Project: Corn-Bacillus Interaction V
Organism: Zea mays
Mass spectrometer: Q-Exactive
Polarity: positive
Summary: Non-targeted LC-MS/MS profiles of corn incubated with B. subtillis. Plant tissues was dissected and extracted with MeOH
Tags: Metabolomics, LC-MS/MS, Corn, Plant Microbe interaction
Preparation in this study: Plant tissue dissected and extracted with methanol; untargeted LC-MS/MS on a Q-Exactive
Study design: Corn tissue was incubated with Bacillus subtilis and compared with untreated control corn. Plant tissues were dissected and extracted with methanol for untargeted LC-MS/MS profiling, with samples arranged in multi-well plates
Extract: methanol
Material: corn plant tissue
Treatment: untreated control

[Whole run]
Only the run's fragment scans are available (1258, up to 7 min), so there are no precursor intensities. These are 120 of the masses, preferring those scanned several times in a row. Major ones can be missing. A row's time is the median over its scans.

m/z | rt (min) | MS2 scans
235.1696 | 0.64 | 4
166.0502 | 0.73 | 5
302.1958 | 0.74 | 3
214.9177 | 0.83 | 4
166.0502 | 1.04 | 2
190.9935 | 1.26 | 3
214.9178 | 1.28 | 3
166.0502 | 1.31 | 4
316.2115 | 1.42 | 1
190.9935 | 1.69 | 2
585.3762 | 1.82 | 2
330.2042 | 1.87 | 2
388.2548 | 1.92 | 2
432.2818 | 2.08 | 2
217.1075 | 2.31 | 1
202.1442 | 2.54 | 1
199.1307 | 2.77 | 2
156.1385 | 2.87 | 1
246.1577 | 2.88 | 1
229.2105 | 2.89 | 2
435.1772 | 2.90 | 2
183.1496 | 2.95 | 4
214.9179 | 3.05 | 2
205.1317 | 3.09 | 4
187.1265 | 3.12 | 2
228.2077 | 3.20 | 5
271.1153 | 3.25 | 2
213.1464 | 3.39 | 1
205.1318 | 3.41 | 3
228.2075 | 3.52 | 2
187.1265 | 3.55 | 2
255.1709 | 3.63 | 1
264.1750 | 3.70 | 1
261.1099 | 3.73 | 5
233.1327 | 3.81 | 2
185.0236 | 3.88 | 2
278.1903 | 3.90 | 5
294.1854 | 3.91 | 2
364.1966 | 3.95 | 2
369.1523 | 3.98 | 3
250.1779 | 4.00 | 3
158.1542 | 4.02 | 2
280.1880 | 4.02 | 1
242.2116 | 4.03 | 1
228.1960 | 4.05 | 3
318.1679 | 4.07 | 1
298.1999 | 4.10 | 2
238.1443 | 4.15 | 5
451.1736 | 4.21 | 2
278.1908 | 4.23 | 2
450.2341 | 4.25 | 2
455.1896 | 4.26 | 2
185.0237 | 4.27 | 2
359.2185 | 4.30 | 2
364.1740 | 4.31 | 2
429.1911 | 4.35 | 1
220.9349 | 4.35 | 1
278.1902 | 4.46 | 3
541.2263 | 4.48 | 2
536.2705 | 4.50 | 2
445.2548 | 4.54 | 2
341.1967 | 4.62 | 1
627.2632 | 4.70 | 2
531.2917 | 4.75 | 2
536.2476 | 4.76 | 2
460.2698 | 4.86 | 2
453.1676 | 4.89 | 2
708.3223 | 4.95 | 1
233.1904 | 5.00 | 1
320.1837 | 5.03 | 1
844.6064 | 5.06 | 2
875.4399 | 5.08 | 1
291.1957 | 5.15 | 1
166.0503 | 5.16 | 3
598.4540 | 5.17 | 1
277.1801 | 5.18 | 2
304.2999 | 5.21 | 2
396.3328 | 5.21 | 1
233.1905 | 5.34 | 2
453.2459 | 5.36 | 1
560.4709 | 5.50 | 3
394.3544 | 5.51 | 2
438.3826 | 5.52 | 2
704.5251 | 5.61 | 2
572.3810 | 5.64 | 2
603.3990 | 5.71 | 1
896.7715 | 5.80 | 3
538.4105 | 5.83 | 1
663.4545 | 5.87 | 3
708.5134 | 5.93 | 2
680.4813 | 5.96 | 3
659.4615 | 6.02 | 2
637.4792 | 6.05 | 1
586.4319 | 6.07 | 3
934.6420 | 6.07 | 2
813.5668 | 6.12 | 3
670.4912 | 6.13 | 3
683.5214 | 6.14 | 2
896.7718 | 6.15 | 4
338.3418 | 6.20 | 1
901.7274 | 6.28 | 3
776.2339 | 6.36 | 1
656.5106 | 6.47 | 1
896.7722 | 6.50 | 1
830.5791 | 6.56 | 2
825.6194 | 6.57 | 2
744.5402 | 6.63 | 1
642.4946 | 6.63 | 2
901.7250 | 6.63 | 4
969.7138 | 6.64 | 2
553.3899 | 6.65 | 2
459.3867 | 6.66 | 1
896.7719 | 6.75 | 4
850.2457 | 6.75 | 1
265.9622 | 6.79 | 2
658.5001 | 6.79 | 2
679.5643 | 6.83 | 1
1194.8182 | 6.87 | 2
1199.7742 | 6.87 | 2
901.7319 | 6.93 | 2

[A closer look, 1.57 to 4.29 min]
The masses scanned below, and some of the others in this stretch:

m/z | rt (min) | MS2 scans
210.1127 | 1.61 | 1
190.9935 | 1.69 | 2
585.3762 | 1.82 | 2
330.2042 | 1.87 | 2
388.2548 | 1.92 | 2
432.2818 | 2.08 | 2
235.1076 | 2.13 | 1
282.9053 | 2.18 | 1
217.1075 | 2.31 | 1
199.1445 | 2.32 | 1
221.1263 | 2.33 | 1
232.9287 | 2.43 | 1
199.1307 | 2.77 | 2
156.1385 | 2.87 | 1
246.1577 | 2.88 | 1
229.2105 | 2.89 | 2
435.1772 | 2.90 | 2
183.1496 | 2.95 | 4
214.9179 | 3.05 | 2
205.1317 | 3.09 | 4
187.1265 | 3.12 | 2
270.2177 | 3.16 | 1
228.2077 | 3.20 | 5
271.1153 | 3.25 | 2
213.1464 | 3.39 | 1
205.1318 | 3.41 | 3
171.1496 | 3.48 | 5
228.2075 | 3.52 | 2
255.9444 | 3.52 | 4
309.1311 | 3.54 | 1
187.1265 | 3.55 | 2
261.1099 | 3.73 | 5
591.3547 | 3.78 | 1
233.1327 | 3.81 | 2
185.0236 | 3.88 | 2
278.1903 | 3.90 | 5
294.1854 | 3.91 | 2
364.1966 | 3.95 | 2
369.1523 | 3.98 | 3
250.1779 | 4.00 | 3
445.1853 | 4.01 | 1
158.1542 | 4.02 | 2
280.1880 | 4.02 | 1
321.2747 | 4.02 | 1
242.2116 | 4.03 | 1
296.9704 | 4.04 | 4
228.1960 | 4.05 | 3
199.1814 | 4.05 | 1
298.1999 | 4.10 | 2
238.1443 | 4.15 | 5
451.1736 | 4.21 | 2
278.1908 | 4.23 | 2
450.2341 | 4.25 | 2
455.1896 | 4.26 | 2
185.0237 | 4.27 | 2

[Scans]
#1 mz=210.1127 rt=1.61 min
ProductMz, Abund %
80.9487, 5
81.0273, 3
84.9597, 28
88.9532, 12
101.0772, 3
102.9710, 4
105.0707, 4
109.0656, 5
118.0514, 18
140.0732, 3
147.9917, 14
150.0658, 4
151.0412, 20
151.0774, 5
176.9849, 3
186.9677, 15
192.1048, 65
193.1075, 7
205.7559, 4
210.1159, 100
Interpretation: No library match. No confident formula. Small ions: 109.0656 C7H9O+, 105.0707 C8H9+.

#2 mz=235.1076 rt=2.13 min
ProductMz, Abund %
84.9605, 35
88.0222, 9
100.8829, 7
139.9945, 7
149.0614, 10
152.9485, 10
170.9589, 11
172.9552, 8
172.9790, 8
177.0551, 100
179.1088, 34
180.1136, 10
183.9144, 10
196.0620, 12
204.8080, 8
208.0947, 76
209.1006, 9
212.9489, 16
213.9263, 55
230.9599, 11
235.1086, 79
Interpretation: Best ion formula, uncertain: C12H15N2O3+. A better scan would help confirm this.

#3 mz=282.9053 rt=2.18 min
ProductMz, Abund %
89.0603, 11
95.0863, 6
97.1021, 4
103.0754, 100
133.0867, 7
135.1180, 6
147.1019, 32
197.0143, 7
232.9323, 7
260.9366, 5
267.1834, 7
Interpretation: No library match. No confident formula.

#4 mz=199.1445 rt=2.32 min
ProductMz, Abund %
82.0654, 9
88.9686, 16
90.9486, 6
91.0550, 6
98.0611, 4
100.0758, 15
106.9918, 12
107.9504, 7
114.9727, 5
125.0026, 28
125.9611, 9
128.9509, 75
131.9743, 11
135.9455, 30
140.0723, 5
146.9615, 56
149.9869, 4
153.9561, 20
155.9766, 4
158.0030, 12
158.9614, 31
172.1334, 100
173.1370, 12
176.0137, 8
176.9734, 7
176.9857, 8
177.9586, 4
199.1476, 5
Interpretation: Best ion formula, uncertain: C10H19N2O2+. Another ion of the same compound would help confirm this. Much of the strong signal is not assigned to this ion.

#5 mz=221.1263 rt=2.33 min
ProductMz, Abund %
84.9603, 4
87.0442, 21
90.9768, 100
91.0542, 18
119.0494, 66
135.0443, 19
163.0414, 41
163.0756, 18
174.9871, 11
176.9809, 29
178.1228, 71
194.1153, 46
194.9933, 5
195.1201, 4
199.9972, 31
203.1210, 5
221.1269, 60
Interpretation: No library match. No confident formula. Precursor loses HCN to 194.1153. Small ions: 87.0442 C4H7O2+.

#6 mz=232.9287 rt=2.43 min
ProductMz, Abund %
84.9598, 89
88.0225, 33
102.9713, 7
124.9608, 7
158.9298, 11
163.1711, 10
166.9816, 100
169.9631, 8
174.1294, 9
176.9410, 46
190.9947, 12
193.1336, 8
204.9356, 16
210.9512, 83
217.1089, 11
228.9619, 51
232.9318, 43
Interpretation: Reads as inorganic or metal-containing ion.

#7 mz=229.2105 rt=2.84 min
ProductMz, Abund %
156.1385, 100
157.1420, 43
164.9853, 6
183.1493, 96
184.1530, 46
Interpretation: Best ion formula, uncertain: C12H26N3O+. What was isolated is the M+1 isotope of that ion.

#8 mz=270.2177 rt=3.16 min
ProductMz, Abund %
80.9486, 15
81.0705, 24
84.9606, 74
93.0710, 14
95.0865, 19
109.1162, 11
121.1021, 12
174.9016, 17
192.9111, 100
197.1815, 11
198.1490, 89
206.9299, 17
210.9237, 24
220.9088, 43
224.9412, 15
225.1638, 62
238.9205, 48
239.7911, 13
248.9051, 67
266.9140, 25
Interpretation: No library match. No confident formula. Small ions: 121.1021 C9H13+, 95.0865 C7H11+, 81.0705 C6H9+.

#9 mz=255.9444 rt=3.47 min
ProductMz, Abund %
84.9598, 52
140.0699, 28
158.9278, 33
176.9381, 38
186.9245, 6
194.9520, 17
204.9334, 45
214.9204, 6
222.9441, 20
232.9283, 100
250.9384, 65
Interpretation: Reads as inorganic or metal-containing ion.

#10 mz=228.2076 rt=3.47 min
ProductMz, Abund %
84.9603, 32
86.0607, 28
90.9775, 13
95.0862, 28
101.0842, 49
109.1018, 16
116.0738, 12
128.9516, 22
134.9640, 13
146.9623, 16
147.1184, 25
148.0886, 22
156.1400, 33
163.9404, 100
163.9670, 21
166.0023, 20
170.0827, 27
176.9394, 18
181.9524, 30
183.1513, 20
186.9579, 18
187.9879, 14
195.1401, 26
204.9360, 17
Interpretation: Best ion formula, uncertain: C12H26N3O+. This spectrum alone may not be enough to confirm it.

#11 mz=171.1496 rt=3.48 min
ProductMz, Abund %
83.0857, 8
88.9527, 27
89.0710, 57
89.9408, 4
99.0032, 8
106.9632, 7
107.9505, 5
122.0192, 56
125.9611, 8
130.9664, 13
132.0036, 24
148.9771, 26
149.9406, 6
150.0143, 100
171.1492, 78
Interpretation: Best ion formula, uncertain: C9H19N2O+. This spectrum alone may not be enough to confirm it. Much of the strong signal is not assigned to this ion.

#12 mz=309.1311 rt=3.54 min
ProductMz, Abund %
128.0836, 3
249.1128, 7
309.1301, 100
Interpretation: Best ion formula, uncertain: C14H22NaO6+. Another ion of the same compound would help confirm this.
Fragment ions:
249.1128 = C14H17O4+
309.1301 = precursor

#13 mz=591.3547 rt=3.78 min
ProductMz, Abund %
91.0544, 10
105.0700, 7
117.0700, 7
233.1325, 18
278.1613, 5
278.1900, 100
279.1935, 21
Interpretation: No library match. No confident formula. Small ions: 117.0700 C9H9+, 105.0700 C8H9+, 91.0544 C7H7+.

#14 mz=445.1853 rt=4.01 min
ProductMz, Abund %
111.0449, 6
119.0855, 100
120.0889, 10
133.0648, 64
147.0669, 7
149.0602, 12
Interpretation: C24H29O8+; most likely C24H28O8 as [M+H]+. No structure assigned.
Fragment ions:
111.0449 = C6H7O2+
119.0855 = C9H11+
133.0648 = C9H9O+
149.0602 = C9H9O2+

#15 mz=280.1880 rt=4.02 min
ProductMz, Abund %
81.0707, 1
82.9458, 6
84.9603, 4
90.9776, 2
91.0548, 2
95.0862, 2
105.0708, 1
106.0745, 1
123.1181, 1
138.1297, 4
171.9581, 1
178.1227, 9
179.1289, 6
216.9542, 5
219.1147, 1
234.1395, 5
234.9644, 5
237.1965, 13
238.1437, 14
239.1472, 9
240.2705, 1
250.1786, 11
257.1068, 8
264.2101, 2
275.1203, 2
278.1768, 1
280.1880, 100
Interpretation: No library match. No confident formula. Small ions: 95.0862 C7H11+, 81.0707 C6H9+.

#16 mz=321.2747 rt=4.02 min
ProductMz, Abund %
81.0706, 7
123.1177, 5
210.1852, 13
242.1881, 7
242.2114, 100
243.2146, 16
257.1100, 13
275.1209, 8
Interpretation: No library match. Tentative formulas, best first: C16H37N2O4+, score 0.10. Small ions: 81.0706 C6H9+.

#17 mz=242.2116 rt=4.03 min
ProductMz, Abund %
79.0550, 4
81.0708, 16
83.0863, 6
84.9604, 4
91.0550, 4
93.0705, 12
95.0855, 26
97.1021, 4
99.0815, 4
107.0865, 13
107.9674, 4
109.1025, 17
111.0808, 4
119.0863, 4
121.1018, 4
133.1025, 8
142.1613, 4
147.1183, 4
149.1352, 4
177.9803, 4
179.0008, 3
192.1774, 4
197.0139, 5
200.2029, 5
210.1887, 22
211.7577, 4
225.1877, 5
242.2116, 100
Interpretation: Composition C14H28NO2+; not identified further. A better scan would help confirm this.
Fragment ions:
79.0550 = C6H7+
81.0708 = C6H9+
83.0863 = C6H11+
91.0550 = C7H7+
93.0705 = C7H9+
95.0855 = C7H11+
97.1021 = C7H13+
99.0815 = C6H11O+
107.0865 = C8H11+
111.0808 = C7H11O+
119.0863 = C9H11+
121.1018 = C9H13+
242.2116 = precursor

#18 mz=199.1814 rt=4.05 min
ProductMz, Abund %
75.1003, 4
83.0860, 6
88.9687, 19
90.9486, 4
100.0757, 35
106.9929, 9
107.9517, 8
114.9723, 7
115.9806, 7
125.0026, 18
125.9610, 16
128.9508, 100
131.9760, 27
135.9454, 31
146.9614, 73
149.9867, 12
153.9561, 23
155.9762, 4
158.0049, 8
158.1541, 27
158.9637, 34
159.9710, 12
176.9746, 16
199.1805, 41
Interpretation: Best ion formula, uncertain: C11H23N2O+. Another ion of the same compound would help confirm this. Much of the strong signal is not assigned to this ion.

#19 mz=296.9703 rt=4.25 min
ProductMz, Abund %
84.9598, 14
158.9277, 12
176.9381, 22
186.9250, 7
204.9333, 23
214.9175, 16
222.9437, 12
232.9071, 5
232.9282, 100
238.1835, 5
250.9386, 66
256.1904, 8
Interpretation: Reads as inorganic or metal-containing ion.

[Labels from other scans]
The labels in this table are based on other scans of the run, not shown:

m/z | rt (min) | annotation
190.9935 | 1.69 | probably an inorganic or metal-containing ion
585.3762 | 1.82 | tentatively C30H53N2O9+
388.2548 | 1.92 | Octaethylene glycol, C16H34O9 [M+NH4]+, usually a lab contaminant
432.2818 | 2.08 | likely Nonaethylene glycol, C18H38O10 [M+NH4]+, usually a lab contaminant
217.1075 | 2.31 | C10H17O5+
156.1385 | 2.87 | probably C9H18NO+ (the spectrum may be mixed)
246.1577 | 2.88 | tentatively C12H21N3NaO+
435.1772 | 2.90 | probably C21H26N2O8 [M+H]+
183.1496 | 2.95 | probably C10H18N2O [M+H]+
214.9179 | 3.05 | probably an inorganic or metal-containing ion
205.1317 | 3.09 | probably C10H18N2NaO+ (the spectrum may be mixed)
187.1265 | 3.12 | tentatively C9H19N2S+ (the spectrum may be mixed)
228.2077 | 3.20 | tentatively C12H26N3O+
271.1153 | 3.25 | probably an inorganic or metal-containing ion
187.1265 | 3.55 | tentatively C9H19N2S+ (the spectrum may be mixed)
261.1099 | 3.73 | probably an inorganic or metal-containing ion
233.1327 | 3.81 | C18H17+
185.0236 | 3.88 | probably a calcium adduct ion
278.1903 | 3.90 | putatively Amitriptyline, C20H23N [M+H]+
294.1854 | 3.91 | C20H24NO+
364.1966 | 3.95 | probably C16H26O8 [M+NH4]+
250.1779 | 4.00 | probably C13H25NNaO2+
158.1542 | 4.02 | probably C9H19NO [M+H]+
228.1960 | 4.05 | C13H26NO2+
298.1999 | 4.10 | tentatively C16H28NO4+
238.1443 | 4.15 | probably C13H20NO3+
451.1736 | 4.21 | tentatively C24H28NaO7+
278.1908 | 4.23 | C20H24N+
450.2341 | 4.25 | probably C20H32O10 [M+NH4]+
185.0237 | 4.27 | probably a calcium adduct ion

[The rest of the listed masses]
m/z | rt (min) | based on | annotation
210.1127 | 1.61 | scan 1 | unknown
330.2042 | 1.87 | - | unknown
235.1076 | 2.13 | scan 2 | tentatively C12H15N2O3+
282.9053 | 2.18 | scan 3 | unknown
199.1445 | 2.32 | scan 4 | tentatively C10H19N2O2+ (the spectrum may be mixed)
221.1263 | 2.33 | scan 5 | unknown
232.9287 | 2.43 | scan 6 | probably an inorganic or metal-containing ion
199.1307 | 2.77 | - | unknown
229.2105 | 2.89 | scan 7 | perhaps an isotope peak of C12H26N3O+
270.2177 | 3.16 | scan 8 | unknown
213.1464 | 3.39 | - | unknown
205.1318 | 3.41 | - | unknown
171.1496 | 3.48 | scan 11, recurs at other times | tentatively C9H19N2O+ (the spectrum may be mixed) (perhaps background, or a peak's tail)
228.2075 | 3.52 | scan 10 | tentatively C12H26N3O+
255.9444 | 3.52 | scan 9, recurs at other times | probably an inorganic or metal-containing ion (perhaps background, or a peak's tail)
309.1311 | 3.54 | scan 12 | tentatively C14H22NaO6+
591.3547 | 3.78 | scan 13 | unknown
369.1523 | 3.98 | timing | probably [M+Na]+ of the molecule that gives 364.1966 (C16H26O8)
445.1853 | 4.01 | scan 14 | probably C24H28O8 [M+H]+
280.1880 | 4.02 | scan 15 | unknown
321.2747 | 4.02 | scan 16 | unknown
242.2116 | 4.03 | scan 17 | probably C14H28NO2+
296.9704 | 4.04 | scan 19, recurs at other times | probably an inorganic or metal-containing ion (perhaps background, or a peak's tail)
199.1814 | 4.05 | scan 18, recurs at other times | tentatively C11H23N2O+ (the spectrum may be mixed) (perhaps background, or a peak's tail)
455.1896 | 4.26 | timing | probably [M+Na]+ of the molecule that gives 450.2341 (C20H32O10)

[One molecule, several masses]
- At 3.95 min, 2 masses probably come from one molecule, C16H26O8: 364.1966 [M+NH4]+ and 369.1523 [M+Na]+.
- At 4.25 min, 2 masses probably come from one molecule, C20H32O10: 450.2341 [M+NH4]+ and 455.1896 [M+Na]+.